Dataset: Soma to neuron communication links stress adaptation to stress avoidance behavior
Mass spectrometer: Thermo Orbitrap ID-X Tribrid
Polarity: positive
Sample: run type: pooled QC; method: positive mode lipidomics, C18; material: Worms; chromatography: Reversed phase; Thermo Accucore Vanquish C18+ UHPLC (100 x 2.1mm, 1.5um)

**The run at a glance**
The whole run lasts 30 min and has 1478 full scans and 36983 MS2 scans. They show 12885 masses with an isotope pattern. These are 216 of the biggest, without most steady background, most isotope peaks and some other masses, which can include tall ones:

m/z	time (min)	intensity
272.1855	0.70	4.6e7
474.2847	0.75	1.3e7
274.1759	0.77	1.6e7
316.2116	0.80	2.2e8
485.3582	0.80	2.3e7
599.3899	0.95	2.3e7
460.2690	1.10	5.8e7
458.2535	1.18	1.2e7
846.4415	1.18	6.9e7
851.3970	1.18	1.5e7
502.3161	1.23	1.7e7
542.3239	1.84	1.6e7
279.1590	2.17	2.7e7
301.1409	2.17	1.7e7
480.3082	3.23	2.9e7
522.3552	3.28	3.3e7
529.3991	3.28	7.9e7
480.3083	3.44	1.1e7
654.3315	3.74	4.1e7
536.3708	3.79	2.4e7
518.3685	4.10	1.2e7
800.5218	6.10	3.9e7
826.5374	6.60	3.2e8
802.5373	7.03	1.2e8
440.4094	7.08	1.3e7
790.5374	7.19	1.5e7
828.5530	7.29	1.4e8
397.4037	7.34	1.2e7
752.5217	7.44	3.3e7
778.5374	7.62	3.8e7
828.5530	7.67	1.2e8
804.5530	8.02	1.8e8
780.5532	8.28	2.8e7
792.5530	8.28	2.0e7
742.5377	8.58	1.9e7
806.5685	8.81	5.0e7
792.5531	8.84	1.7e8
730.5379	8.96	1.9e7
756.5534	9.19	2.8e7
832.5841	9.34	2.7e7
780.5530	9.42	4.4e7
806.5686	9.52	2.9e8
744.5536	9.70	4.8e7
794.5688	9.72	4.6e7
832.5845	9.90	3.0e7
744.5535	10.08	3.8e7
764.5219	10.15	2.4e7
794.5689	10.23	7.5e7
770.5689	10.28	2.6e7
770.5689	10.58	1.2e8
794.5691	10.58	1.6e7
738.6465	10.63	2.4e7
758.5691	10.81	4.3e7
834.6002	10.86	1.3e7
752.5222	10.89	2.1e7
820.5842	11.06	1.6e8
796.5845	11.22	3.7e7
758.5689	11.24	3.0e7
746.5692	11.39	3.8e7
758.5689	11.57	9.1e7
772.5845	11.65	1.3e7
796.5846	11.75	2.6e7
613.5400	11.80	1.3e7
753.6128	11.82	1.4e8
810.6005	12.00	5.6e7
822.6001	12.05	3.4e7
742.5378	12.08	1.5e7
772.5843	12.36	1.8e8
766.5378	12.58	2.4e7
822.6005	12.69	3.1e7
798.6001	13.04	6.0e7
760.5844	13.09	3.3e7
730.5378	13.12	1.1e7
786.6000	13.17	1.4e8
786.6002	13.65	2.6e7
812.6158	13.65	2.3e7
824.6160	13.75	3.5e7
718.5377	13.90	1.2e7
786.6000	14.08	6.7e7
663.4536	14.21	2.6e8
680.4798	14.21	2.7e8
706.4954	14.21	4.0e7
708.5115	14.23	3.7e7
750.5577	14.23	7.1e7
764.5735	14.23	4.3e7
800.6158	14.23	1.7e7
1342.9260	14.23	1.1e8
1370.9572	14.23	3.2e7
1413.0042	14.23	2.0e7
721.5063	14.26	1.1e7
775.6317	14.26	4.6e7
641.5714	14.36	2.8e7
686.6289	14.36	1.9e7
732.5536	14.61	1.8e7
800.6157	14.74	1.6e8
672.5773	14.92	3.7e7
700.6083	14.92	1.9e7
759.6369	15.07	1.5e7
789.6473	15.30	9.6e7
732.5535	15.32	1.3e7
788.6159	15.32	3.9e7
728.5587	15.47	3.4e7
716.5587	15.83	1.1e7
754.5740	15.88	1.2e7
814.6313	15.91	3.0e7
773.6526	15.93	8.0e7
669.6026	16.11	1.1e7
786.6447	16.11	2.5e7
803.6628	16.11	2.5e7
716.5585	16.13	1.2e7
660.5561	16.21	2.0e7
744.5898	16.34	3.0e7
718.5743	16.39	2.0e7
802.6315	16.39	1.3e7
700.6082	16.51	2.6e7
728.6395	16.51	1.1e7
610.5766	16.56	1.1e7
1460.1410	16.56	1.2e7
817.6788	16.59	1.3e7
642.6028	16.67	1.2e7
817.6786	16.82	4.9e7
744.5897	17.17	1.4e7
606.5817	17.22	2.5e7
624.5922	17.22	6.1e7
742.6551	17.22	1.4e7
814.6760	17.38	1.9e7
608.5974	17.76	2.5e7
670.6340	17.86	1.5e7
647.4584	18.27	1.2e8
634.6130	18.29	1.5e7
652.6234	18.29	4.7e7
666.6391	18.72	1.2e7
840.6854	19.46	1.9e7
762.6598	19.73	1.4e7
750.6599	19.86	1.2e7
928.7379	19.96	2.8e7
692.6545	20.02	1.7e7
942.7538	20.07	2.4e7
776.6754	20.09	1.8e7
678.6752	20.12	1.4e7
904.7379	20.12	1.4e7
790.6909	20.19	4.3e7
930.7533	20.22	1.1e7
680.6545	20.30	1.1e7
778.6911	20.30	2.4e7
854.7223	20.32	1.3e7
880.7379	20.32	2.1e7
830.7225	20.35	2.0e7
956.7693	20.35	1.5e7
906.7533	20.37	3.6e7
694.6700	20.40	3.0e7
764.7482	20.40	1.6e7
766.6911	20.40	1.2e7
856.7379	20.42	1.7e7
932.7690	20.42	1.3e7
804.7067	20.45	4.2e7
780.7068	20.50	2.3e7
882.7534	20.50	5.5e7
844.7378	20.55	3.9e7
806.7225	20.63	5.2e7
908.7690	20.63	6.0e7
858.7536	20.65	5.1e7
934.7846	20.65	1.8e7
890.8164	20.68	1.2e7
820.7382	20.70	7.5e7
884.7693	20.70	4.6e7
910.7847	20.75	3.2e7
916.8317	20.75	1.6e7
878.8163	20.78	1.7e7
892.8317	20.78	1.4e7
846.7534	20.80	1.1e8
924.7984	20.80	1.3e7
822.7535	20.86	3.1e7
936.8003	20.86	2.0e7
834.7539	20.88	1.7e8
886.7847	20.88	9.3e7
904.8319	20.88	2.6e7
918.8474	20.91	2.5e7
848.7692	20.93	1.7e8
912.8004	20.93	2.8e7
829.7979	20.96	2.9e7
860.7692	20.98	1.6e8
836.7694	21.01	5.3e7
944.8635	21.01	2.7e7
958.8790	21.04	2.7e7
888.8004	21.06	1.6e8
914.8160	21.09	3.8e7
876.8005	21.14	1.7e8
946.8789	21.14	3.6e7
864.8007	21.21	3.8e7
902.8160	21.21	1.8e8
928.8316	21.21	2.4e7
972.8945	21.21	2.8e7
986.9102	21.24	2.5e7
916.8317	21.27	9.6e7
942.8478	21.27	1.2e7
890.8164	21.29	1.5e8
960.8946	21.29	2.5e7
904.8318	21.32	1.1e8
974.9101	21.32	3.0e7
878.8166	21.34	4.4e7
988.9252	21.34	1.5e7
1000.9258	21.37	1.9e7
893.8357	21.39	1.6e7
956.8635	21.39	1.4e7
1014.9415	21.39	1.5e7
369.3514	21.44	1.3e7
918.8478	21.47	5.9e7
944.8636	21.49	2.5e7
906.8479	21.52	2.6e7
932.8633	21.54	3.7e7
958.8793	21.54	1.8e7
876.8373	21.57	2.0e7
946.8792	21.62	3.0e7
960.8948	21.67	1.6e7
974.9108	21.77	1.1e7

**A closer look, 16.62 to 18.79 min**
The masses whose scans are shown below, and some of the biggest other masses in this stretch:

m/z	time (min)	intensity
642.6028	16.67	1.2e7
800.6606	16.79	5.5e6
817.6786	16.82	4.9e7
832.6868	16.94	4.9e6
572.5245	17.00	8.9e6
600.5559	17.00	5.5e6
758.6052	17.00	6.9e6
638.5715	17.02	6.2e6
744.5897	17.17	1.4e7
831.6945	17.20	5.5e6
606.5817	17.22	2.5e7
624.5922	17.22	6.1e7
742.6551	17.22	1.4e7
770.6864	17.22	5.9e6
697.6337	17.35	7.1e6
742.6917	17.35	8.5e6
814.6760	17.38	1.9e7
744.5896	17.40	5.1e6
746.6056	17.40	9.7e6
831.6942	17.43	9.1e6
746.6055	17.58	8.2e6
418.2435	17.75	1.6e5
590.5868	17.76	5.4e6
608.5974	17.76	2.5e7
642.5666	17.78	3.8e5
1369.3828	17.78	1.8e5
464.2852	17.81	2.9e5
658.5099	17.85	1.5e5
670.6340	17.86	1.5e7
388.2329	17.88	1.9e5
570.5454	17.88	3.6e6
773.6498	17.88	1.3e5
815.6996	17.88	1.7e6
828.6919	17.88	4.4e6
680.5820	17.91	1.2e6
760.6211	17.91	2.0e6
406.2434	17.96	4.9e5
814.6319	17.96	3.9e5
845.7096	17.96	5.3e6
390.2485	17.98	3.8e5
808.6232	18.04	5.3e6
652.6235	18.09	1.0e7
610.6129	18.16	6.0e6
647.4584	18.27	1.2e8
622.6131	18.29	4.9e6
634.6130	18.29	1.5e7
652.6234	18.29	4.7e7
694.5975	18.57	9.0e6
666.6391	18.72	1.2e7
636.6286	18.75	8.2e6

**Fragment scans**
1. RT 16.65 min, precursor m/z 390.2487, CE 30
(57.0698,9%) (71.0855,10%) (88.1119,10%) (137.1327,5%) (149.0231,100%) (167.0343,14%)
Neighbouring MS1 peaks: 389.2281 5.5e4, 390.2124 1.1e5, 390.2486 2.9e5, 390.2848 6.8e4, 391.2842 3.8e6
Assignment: Fragments with one fitting formula: 88.1119 C5H14N+, 71.0855 C5H11+, 57.0698 C4H9+.

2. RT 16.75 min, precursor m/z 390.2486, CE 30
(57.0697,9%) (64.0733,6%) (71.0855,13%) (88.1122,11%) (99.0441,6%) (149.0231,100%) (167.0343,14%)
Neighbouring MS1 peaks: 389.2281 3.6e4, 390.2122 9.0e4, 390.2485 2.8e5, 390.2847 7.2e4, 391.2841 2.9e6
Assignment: Fragments with one fitting formula: 99.0441 C5H7O2+, 88.1122 C5H14N+, 71.0855 C5H11+, 57.0697 C4H9+.

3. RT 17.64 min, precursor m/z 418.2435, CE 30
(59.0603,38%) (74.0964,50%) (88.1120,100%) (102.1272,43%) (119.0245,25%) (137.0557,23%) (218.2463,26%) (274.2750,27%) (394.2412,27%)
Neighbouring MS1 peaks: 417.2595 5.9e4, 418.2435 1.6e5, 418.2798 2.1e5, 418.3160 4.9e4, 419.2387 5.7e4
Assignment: Fragments with one fitting formula: 102.1272 C6H16N+, 88.1120 C5H14N+, 74.0964 C4H12N+, 59.0603 C2H7N2+. The spectrum may be mixed.

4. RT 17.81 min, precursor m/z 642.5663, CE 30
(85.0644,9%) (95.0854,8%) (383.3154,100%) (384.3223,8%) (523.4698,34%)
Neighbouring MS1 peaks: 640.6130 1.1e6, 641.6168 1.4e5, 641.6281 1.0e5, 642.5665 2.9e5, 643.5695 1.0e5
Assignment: Ion formula probably C38H76NO6+.
Assigned peaks: 85.0644 C5H9O+ | 95.0854 C7H11+ | 383.3154 C23H43O4+ | 523.4698 C33H63O4+

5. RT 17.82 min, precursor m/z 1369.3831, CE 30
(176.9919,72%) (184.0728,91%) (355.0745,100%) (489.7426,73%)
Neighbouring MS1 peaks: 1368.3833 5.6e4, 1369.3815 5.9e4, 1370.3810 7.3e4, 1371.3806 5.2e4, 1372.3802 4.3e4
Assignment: Likely siloxane background ion. A better scan would help confirm this.

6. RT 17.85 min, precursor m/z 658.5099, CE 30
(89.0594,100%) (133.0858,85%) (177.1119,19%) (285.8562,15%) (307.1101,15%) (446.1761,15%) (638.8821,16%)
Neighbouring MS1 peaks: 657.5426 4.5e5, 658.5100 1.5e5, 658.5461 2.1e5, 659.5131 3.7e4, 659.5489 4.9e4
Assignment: Likely formula C33H68O11 ([M+NH4]+, ion C33H72NO11+). Likely class: Organooxygen compounds.
Assigned peaks: 89.0594 C4H9O2+ | 133.0858 C6H13O3+ | 177.1119 C8H17O4+

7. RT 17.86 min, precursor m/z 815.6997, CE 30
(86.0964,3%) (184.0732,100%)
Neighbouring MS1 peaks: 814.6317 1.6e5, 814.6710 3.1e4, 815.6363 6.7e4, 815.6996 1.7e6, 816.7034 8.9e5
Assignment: SM 42:1;O2, C47H95N2O6P, [M+H]+; sphingomyelin by its class-specific fragments. Sum composition; the individual chains are not resolved.
Assigned peaks: 184.0732 C5H15NO4P+

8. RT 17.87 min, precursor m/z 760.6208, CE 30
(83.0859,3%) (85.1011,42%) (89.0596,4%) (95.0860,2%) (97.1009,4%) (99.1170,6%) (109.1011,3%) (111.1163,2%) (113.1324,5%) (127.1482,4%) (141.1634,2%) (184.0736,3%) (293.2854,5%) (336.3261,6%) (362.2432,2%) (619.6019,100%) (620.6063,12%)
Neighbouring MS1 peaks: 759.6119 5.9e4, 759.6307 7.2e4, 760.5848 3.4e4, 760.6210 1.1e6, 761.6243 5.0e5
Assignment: Composition C43H87NO7P+; not identified further. Likely class: Glycerophospholipids.
Assigned peaks: 85.1011 C6H13+ | 97.1009 C7H13+ | 99.1170 C7H15+ | 113.1324 C8H17+ | 127.1482 C9H19+ | 336.3261 C22H42NO+ | 619.6019 C41H79O3+

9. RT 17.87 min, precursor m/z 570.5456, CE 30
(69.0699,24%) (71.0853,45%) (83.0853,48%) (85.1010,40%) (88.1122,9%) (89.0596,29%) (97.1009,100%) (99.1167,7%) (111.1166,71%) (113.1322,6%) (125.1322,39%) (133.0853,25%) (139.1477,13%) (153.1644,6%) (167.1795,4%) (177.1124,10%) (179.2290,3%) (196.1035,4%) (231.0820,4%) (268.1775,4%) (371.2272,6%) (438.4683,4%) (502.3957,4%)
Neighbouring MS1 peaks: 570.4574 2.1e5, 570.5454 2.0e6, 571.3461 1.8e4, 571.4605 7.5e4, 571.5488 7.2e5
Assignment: Composition C35H72NO4+; not identified further.
Assigned peaks: 69.0699 C5H9+ | 71.0853 C5H11+ | 83.0853 C6H11+ | 85.1010 C6H13+ | 97.1009 C7H13+ | 99.1167 C7H15+ | 111.1166 C8H15+ | 113.1322 C8H17+ | 125.1322 C9H17+ | 139.1477 C10H19+ | 153.1644 C11H21+

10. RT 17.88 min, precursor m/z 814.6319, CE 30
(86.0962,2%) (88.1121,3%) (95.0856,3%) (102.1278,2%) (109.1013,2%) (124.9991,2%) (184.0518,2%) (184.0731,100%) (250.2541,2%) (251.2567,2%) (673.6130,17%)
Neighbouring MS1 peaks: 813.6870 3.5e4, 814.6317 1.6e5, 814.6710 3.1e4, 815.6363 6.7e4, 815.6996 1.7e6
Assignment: Composition C46H89NO8P+; not identified further. Likely class: Glycerophospholipids.
Assigned peaks: 184.0731 C5H15NO4P+ | 673.6130 C44H81O4+

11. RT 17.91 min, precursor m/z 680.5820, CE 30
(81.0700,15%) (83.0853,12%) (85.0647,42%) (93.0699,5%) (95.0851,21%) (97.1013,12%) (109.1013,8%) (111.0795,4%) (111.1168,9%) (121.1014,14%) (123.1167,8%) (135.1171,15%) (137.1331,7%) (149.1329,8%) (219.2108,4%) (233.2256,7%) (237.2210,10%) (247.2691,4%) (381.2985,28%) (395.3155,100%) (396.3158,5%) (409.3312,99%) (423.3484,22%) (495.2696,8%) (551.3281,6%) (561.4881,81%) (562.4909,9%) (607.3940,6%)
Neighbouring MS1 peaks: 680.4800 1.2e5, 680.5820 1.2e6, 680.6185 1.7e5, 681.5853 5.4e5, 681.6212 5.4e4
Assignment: Likely formula C41H74O6 ([M+NH4]+, ion C41H78NO6+). Likely class: Glycerolipids.
Assigned peaks: 81.0700 C6H9+ | 83.0853 C6H11+ | 85.0647 C5H9O+ | 93.0699 C7H9+ | 95.0851 C7H11+ | 97.1013 C7H13+ | 109.1013 C8H13+ | 111.1168 C8H15+ | 121.1014 C9H13+ | 123.1167 C9H15+ | 135.1171 C10H15+ | 137.1331 C10H17+ | 149.1329 C11H17+ | 219.2108 C16H27+ | 233.2256 C17H29+ | 237.2210 C16H29O+ | 381.2985 C23H41O4+ | 395.3155 C24H43O4+ | 409.3312 C25H45O4+ | 561.4881 C36H65O4+

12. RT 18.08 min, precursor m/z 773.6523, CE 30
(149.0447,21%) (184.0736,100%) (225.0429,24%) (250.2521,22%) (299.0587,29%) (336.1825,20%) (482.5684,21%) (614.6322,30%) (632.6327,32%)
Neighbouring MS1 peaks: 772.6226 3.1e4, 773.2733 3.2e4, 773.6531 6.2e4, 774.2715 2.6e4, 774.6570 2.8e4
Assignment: Ion formula probably C44H90N2O6P+. The spectrum may be mixed.
Assigned peaks: 184.0736 C5H15NO4P+ | 250.2521 C17H32N+ | 632.6327 C42H82NO2+

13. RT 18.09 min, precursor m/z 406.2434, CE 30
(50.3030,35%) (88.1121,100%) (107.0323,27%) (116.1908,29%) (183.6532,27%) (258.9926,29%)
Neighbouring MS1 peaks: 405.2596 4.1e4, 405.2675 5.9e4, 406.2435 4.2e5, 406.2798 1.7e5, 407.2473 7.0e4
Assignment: Ion formula probably C19H36NO8+. A better scan would help confirm this. Some main peaks are unassigned, so the spectrum may be mixed.

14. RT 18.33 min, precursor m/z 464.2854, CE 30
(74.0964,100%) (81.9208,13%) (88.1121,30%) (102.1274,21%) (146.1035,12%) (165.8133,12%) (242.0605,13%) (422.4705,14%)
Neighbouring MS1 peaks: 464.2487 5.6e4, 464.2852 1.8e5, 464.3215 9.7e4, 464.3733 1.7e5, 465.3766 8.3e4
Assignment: Composition C22H42NO9+; not identified further. This ion alone may not settle the call.
Assigned peaks: 74.0964 C4H12N+ | 88.1121 C5H14N+ | 102.1274 C6H16N+

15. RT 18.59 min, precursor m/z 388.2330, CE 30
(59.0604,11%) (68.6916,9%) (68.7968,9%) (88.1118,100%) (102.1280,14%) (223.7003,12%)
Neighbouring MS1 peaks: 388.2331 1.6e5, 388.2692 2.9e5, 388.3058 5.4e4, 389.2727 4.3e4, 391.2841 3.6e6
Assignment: Ion formula probably C19H34NO7+. A better scan would help confirm this. The spectrum may be mixed.
Assigned peaks: 88.1118 C5H14N+ | 102.1280 C6H16N+

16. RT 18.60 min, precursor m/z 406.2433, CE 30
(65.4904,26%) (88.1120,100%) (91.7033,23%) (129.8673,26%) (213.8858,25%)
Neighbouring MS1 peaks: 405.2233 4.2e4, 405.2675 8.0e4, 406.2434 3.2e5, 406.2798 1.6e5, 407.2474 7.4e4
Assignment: Ion formula probably C19H36NO8+. This ion alone may not settle the call.
Assigned peaks: 88.1120 C5H14N+

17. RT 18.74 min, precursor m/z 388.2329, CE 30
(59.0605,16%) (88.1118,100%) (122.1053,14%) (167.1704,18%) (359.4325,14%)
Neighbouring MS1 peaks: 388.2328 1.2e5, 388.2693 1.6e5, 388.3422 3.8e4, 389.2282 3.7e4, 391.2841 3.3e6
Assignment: Ion formula probably C19H34NO7+. A better scan would help confirm this. The spectrum may be mixed.
Assigned peaks: 88.1118 C5H14N+

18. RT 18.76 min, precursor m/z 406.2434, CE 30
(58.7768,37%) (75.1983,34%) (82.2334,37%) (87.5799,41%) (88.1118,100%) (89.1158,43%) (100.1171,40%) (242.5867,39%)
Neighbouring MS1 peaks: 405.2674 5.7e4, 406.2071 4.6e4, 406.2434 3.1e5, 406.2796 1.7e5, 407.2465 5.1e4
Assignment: Ion formula probably C19H36NO8+. This ion alone may not settle the call. Some main peaks are unassigned, so the spectrum may be mixed.

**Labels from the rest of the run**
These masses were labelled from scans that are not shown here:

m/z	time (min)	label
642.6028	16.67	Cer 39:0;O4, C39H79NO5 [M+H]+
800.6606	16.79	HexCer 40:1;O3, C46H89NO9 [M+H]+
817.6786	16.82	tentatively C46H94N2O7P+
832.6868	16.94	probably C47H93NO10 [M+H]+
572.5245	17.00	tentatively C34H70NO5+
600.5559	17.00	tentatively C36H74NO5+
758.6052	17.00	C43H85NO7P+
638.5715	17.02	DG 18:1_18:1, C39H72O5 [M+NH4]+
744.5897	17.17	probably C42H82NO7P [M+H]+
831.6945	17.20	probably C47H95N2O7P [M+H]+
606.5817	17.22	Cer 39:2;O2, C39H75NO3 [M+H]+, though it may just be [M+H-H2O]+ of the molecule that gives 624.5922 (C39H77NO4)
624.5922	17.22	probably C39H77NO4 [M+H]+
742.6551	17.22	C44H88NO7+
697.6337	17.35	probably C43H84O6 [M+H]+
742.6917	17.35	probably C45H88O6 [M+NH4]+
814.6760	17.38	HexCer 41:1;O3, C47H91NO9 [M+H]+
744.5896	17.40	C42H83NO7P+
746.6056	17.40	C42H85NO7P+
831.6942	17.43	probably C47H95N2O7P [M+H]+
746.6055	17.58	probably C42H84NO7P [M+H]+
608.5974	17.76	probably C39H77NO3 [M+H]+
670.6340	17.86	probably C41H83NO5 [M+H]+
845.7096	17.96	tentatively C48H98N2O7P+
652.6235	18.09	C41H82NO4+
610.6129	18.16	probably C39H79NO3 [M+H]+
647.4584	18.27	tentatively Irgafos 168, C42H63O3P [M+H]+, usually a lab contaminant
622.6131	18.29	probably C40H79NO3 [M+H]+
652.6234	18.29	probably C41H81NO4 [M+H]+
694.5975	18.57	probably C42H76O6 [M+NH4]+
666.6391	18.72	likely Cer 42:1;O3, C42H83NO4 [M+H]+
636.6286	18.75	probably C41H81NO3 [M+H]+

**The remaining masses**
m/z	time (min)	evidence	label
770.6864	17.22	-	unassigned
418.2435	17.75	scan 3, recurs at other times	unassigned (perhaps background, or a peak's tail)
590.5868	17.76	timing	probably [M+H-H2O]+ of the molecule that gives 608.5974 (C39H77NO3)
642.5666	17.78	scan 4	tentatively C38H76NO6+
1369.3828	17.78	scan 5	probably a siloxane background ion
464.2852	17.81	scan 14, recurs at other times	probably C22H42NO9+ (perhaps background, or a peak's tail)
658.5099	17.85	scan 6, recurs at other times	probably C33H68O11 [M+NH4]+ (perhaps background, or a peak's tail)
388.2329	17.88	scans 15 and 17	tentatively C19H34NO7+ (the spectrum may be mixed)
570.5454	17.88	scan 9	C35H72NO4+
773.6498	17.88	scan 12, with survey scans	probably an isotope peak of 772.6445, and not the ion that its scan alone suggests
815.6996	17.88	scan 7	SM 42:1;O2, C47H95N2O6P [M+H]+
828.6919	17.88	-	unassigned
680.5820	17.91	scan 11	probably C41H74O6 [M+NH4]+
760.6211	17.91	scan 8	C43H87NO7P+
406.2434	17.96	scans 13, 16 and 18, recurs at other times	tentatively C19H36NO8+ (the spectrum may be mixed) (perhaps background, or a peak's tail)
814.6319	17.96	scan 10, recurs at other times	C46H89NO8P+ (perhaps background, or a peak's tail)
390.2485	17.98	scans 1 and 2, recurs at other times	unassigned (perhaps background, or a peak's tail)
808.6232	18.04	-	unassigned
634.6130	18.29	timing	probably [M+H-H2O]+ of the molecule that gives 652.6234 (C41H81NO4)

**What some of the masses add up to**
- At 17.76 min, 2 masses probably come from one molecule, C39H77NO3: 608.5974 [M+H]+ and 590.5868 [M+H-H2O]+.
- At 18.29 min, 2 masses probably come from one molecule, C41H81NO4: 652.6234 [M+H]+ and 634.6130 [M+H-H2O]+.